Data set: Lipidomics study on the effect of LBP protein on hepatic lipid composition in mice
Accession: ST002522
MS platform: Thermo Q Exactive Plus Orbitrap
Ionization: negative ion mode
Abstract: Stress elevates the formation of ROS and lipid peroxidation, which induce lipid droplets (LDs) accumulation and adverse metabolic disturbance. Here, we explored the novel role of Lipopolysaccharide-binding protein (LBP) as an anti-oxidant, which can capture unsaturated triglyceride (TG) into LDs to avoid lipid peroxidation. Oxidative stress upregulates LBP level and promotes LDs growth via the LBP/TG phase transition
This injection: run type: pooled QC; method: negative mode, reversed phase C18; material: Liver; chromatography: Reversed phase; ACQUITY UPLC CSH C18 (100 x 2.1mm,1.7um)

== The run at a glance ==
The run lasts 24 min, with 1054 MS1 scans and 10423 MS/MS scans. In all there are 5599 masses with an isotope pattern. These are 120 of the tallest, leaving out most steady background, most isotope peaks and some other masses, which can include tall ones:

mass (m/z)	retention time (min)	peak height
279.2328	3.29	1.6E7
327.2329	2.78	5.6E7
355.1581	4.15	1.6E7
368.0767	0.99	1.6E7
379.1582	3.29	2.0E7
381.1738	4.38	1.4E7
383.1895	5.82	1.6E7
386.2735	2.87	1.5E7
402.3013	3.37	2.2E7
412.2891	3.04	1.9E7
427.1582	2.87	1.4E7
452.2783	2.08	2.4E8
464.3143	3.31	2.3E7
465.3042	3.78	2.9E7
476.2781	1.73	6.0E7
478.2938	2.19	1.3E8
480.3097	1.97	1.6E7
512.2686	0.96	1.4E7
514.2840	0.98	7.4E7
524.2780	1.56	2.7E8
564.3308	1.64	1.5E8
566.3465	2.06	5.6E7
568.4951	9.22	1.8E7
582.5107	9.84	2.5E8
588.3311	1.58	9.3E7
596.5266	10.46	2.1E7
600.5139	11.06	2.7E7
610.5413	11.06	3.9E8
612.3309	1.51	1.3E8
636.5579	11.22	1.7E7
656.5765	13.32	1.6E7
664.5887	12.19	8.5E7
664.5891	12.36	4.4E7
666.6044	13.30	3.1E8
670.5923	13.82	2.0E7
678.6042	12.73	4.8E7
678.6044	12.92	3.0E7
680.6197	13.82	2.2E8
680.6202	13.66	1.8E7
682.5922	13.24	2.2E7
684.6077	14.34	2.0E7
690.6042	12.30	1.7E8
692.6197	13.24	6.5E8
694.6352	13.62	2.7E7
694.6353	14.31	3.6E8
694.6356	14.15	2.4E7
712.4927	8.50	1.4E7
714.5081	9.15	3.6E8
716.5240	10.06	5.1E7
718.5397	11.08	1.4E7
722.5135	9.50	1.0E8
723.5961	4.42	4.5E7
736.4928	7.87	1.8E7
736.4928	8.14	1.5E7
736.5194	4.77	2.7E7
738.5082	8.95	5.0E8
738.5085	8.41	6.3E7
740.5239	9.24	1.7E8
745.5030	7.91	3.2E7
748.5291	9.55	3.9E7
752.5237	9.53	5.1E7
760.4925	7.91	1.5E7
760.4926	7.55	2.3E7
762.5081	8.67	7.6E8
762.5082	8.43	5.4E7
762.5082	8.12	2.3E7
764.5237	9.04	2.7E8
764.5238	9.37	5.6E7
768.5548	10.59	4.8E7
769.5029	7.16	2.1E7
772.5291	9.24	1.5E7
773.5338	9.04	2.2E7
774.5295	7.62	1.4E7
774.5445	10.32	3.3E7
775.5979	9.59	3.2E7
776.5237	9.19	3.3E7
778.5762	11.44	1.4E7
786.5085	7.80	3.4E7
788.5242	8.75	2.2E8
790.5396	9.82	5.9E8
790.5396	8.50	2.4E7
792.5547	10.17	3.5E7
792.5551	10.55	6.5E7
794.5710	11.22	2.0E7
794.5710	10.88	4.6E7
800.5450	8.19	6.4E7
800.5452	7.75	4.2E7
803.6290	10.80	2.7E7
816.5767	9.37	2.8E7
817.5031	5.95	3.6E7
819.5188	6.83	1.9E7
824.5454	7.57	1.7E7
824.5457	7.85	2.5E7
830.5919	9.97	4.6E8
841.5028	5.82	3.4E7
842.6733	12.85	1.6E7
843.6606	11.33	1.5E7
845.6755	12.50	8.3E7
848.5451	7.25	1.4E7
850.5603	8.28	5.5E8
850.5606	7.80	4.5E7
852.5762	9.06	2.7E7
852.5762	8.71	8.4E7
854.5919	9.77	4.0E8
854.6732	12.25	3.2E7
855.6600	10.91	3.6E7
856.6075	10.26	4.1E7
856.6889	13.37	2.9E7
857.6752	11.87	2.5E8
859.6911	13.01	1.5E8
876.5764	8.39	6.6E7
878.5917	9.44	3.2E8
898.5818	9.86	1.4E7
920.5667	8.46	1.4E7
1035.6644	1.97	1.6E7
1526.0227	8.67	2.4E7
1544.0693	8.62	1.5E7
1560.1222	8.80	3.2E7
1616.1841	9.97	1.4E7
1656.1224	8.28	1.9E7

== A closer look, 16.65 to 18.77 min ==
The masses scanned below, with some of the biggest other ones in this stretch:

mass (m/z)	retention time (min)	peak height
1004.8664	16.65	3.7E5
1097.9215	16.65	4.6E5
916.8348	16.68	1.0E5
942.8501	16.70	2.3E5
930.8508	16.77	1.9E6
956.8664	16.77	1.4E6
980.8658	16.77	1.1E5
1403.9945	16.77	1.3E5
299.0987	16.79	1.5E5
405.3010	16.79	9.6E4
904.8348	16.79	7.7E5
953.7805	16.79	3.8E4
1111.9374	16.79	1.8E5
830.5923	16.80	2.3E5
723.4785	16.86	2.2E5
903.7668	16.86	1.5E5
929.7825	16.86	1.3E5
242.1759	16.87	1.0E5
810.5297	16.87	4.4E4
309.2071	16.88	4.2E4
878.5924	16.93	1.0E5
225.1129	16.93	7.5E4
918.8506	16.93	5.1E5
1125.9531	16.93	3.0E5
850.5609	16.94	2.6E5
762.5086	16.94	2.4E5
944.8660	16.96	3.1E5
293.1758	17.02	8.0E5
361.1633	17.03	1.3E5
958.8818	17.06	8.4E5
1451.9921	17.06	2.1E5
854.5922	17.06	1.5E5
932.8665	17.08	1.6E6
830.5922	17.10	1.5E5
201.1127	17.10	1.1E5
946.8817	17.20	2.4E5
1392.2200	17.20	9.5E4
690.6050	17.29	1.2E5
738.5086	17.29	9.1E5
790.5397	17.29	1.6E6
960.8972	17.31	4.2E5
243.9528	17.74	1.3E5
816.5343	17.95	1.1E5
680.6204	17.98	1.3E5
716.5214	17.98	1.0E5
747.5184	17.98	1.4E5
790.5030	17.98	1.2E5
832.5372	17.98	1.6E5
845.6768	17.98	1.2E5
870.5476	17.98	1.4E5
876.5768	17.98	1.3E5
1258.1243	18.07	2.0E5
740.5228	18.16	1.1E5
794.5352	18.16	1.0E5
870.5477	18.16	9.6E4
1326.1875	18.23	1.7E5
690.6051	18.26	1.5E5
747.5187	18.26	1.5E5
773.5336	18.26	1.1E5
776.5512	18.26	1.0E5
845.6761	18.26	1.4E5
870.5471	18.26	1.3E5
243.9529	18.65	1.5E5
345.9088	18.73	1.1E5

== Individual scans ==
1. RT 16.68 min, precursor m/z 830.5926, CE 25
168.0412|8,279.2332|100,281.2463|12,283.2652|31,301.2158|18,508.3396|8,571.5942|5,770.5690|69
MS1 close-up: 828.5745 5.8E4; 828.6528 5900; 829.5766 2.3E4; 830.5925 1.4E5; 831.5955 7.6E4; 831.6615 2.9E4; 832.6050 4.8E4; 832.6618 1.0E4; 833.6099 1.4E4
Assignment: The fragments point to phosphatidylcholine: PC 18:0_18:2, C44H84NO8P, [M+HCOO]-.
Fragment ions:
- 279.2332 C18H31O2-
- 508.3396 C25H51NO7P-
- 770.5690 C43H81NO8P-

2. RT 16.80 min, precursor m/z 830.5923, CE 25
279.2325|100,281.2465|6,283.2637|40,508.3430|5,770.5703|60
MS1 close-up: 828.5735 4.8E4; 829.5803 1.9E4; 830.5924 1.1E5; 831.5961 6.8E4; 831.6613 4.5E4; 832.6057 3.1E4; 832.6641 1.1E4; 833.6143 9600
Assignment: [M+HCOO]- of PC 18:0_18:2, C44H84NO8P (rule-based lipid annotation).
Fragment ions:
- 279.2325 C18H31O2-
- 283.2637 C18H35O2-
- 770.5703 C43H81NO8P-

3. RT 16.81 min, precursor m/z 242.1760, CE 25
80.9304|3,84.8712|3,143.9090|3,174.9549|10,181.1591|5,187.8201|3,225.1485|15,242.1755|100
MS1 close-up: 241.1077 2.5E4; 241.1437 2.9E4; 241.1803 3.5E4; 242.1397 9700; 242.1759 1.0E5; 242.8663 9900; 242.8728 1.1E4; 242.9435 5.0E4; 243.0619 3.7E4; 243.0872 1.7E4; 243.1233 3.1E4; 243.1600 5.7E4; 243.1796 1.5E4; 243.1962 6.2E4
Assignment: Ion formula probably C13H24NO3-. This scan alone may not settle the call.

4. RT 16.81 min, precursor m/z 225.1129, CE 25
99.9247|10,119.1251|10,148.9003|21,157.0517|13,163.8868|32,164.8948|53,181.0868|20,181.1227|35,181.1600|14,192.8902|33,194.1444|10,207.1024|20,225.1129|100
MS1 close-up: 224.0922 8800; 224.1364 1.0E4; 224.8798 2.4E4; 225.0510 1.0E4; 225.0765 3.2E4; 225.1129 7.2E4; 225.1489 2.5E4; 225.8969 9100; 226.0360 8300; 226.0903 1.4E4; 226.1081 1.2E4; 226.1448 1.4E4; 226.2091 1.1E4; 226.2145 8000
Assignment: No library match. No formula scored well. Mass differences fit H2O to 207.1024, CO2 to 181.1227. The spectrum may be mixed.

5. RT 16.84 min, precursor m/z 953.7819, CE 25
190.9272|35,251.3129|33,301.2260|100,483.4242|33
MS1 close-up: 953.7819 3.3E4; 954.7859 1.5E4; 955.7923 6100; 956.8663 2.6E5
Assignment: Ion formula probably C60H105O8-. Much of the strong signal is not assigned to this ion.

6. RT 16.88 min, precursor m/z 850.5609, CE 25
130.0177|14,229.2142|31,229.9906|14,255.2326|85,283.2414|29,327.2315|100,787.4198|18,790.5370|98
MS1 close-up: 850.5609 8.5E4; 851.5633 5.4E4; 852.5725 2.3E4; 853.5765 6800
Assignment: The fragments point to phosphatidylcholine: PC 16:0_22:6, C46H80NO8P, [M+HCOO]-.
Fragment ions:
- 255.2326 C16H31O2-
- 790.5370 C45H77NO8P-

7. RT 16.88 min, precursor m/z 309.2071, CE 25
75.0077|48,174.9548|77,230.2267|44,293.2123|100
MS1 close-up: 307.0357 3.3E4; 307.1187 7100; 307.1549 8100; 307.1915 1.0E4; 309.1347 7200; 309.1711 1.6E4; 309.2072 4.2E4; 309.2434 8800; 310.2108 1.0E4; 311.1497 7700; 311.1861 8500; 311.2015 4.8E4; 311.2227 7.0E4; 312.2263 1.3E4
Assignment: Ion formula probably C18H29O4-.

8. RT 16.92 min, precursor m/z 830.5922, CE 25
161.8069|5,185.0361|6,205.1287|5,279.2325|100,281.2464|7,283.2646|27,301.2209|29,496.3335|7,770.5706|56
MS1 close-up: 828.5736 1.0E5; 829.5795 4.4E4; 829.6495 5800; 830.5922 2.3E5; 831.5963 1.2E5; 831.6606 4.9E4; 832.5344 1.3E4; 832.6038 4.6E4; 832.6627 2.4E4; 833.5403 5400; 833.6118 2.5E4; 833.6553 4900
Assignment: Lipid: PC 18:0_18:2 (C44H84NO8P, [M+HCOO]-). Double-bond positions are not determined.
Fragment ions:
- 279.2325 C18H31O2-
- 283.2646 C18H35O2-
- 770.5706 C43H81NO8P-

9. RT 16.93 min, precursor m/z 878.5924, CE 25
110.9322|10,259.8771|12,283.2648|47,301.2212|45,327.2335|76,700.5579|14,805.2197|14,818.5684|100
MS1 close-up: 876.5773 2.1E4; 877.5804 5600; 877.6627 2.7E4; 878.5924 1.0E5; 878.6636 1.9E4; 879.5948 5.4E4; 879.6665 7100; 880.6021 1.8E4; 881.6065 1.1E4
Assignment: The fragments point to phosphatidylcholine: PC 18:0_22:6, C48H84NO8P, [M+HCOO]-. Double-bond positions are not determined.
Fragment ions:
- 283.2648 C18H35O2-
- 327.2335 C22H31O2-
- 818.5684 C47H81NO8P-

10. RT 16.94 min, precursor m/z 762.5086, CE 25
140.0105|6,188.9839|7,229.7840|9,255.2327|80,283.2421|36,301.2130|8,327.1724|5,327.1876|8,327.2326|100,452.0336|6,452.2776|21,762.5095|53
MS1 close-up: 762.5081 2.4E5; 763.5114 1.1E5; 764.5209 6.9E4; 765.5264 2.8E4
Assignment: phosphatidylethanolamine; PE 16:0_22:6; C43H74NO8P; [M-H]-. Chain lengths come from the fragments; sn-positions and double-bond positions are open.
Fragment ions:
- 255.2327 C16H31O2-
- 283.2421 C21H31-
- 327.1724 C17H28O4P-
- 327.2326 C22H31O2-
- 452.2776 C21H43NO7P-
- 762.5095 C43H73NO8P- precursor

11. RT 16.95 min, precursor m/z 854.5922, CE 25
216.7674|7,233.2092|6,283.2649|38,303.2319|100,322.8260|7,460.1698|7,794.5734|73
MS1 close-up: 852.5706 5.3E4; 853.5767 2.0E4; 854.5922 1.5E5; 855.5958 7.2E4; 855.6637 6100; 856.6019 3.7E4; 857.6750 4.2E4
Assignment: Fragments are those of a phosphatidylcholine. Mass fits PC 18:0_20:4, C46H84NO8P, as [M+HCOO]-.
Fragment ions:
- 283.2649 C18H35O2-
- 303.2319 C20H31O2-

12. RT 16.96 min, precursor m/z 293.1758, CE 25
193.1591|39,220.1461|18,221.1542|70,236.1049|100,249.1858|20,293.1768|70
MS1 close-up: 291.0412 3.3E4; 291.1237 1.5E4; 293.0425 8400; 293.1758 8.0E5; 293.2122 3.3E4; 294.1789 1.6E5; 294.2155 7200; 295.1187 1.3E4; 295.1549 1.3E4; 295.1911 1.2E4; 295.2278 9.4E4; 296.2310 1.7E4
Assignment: The ion is best explained as C17H25O4-.
Fragment ions:
- 193.1591 C13H21O-
- 220.1461 C14H20O2-•
- 221.1542 C14H21O2-
- 236.1049 C13H16O4-•
- 249.1858 C16H25O2-
- 293.1768 C17H25O4- precursor

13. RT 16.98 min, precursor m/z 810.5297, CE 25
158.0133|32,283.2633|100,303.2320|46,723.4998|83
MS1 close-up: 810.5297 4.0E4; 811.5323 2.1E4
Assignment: Composition C44H77NO10P-; not identified further.
Fragment ions:
- 158.0133 C6H7O3P-•
- 283.2633 C18H35O2-
- 303.2320 C20H31O2-

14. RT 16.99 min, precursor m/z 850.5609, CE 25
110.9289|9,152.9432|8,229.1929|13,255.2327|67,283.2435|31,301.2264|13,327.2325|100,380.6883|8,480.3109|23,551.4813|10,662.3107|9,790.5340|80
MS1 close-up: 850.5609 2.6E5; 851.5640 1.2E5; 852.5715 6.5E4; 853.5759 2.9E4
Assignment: PC 16:0_22:6, C46H80NO8P, [M+HCOO]-; phosphatidylcholine by its class-specific fragments.
Fragment ions:
- 255.2327 C16H31O2-
- 283.2435 C21H31-
- 327.2325 C22H31O2-
- 480.3109 C30H42NO4-

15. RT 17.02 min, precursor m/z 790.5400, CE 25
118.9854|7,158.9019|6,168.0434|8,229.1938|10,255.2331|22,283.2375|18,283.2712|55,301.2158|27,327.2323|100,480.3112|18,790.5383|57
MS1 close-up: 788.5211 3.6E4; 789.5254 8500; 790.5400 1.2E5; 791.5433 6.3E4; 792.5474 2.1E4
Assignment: Likely formula C45H78NO8P ([M-H]-, ion C45H77NO8P-).
Fragment ions:
- 168.0434 C4H11NO4P-
- 255.2331 C16H31O2-
- 327.2323 C22H31O2-
- 480.3112 C30H42NO4-
- 790.5383 C45H77NO8P- precursor

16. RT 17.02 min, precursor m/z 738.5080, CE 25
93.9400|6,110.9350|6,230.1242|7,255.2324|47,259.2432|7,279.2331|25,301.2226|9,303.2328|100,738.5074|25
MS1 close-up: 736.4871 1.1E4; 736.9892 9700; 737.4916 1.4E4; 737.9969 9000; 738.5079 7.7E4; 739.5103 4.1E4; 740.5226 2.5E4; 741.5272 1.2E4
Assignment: Likely formula C41H74NO8P ([M-H]-, ion C41H73NO8P-).
Fragment ions:
- 255.2324 C16H31O2-
- 259.2432 C19H31-
- 279.2331 C18H31O2-
- 303.2328 C20H31O2-
- 738.5074 C41H73NO8P- precursor

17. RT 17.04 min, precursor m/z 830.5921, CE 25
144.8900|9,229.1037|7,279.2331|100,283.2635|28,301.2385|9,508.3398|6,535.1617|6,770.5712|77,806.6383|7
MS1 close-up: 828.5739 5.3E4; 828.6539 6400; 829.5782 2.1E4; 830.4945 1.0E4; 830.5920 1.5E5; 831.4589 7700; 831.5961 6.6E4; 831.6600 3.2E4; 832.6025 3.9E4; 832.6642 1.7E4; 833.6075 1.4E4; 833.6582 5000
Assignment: [M+HCOO]- of PC 18:0_18:2, C44H84NO8P (rule-based lipid annotation).
Fragment ions:
- 279.2331 C18H31O2-
- 283.2635 C18H35O2-
- 301.2385 C17H33O4-
- 508.3398 C25H51NO7P-
- 770.5712 C43H81NO8P-

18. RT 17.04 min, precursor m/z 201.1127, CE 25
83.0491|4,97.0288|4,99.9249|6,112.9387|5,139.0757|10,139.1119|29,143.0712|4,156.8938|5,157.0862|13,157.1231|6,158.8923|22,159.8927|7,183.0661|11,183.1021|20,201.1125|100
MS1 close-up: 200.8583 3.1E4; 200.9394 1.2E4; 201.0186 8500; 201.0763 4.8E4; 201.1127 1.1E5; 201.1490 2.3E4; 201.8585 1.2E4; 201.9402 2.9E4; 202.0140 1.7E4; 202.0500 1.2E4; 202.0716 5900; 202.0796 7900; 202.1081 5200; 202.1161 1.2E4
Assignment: Composition C10H17O4-; not identified further.
Fragment ions:
- 97.0288 C5H5O2-
- 139.0757 C8H11O2-
- 139.1119 C9H15O-
- 143.0712 C7H11O3-
- 157.0862 C8H13O3-
- 157.1231 C9H17O2-
- 183.1021 C10H15O3-
- 201.1125 C10H17O4- precursor

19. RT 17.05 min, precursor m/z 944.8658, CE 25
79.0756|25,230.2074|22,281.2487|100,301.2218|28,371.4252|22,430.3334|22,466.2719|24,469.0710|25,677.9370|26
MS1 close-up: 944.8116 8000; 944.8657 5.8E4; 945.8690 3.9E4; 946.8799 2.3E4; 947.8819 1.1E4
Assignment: Ion formula probably C60H114NO6-.

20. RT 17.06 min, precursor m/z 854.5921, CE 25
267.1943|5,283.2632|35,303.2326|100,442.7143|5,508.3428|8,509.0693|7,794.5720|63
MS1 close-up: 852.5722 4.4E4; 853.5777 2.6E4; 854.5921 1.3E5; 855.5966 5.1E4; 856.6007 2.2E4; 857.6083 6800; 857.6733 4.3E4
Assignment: Level 3: PC 18:0_20:4 | C46H84NO8P | [M+HCOO]-. Chain lengths come from the fragments; sn-positions and double-bond positions are open.
Fragment ions:
- 283.2632 C18H35O2-
- 303.2326 C20H31O2-
- 794.5720 C45H81NO8P-

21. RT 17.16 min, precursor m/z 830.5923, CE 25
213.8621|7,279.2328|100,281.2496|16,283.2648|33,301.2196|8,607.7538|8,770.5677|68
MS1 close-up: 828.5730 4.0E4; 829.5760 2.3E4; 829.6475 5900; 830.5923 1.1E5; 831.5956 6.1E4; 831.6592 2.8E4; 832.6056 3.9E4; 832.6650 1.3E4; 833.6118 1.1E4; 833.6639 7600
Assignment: phosphatidylcholine; PC 36:2; C44H84NO8P; [M+HCOO]-.
Fragment ions:
- 279.2328 C18H31O2-
- 283.2648 C18H35O2-
- 770.5677 C43H81NO8P-

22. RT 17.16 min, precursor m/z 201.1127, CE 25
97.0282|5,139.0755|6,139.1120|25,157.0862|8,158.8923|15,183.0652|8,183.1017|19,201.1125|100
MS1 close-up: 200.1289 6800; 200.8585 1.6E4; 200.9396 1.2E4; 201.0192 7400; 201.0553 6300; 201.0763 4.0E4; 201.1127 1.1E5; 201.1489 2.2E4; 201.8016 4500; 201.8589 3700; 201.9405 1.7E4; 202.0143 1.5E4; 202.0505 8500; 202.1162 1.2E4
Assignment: Composition C10H17O4-; not identified further. Likely class: Fatty Acyls.
Fragment ions:
- 139.0755 C8H11O2-
- 139.1120 C9H15O-
- 157.0862 C8H13O3-
- 183.1017 C10H15O3-
- 201.1125 C10H17O4- precursor

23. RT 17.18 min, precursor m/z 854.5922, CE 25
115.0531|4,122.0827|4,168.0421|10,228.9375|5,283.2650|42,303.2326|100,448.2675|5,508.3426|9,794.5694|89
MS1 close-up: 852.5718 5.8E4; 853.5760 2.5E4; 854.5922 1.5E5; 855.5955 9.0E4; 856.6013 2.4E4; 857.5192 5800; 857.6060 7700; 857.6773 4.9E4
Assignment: Lipid: PC 18:0_20:4 (C46H84NO8P, [M+HCOO]-).
Fragment ions:
- 122.0827 C4H12NO3-
- 168.0421 C4H11NO4P-
- 283.2650 C18H35O2-
- 303.2326 C20H31O2-
- 448.2675 C18H43NO9P-
- 794.5694 C45H81NO8P-

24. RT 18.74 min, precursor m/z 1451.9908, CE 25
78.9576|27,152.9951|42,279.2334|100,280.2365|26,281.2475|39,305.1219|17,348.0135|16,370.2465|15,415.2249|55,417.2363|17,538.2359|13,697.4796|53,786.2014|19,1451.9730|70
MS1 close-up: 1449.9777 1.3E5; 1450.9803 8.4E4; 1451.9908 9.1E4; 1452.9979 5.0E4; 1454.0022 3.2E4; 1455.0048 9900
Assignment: Ion formula probably C81H145O17P2-.
Fragment ions:
- 152.9951 C3H6O5P-
- 279.2334 C18H31O2-
- 281.2475 C18H33O2-
- 415.2249 C21H36O6P-

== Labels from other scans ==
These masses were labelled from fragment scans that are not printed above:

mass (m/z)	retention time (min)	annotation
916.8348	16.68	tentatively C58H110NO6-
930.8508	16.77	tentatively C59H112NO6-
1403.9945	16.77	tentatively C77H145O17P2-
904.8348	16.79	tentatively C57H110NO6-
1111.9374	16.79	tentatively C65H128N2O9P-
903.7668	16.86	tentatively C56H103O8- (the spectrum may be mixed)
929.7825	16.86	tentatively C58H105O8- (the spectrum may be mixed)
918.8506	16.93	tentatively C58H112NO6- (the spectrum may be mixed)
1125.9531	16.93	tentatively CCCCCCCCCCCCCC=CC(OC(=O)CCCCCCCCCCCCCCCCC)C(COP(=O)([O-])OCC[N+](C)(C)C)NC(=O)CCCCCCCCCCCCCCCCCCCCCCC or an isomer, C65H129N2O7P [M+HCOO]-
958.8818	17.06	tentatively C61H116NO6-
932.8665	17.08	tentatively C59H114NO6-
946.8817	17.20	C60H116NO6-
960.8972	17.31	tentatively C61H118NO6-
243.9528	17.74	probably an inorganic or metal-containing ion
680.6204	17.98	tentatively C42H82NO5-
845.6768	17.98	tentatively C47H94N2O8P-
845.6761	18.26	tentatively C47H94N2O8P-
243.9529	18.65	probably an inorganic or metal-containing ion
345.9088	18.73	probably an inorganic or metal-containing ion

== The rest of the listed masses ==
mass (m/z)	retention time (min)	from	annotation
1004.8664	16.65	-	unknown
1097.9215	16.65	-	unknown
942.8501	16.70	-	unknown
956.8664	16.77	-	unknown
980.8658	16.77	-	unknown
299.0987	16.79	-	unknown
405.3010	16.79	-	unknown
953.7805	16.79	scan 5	tentatively C60H105O8- (the spectrum may be mixed)
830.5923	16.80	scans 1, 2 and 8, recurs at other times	PC 18:0_18:2, C44H84NO8P [M+HCOO]- (perhaps background, or a peak's tail)
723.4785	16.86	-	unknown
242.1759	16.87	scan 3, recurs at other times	tentatively C13H24NO3- (perhaps background, or a peak's tail)
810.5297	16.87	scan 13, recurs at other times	C44H77NO10P- (perhaps background, or a peak's tail)
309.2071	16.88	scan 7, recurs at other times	tentatively C18H29O4- (perhaps background, or a peak's tail)
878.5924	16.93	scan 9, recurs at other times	PC 18:0_22:6, C48H84NO8P [M+HCOO]- (perhaps background, or a peak's tail)
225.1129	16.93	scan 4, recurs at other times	unknown (perhaps background, or a peak's tail)
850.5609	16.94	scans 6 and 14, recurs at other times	PC 16:0_22:6, C46H80NO8P [M+HCOO]- (perhaps background, or a peak's tail)
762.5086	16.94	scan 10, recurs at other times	PE 16:0_22:6, C43H74NO8P [M-H]- (perhaps background, or a peak's tail)
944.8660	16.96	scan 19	tentatively C60H114NO6-
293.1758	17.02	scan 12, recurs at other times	C17H25O4- (perhaps background, or a peak's tail)
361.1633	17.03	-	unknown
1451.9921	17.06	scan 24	tentatively C81H145O17P2-
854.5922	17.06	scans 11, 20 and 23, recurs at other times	PC 18:0_20:4, C46H84NO8P [M+HCOO]- (perhaps background, or a peak's tail)
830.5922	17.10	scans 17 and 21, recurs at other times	PC 18:0_18:2, C44H84NO8P [M+HCOO]- (perhaps background, or a peak's tail)
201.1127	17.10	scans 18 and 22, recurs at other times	C10H17O4- (perhaps background, or a peak's tail)
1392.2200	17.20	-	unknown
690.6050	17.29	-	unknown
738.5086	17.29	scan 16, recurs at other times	probably C41H74NO8P [M-H]- (perhaps background, or a peak's tail)
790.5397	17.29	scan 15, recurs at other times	probably C45H78NO8P [M-H]- (perhaps background, or a peak's tail)
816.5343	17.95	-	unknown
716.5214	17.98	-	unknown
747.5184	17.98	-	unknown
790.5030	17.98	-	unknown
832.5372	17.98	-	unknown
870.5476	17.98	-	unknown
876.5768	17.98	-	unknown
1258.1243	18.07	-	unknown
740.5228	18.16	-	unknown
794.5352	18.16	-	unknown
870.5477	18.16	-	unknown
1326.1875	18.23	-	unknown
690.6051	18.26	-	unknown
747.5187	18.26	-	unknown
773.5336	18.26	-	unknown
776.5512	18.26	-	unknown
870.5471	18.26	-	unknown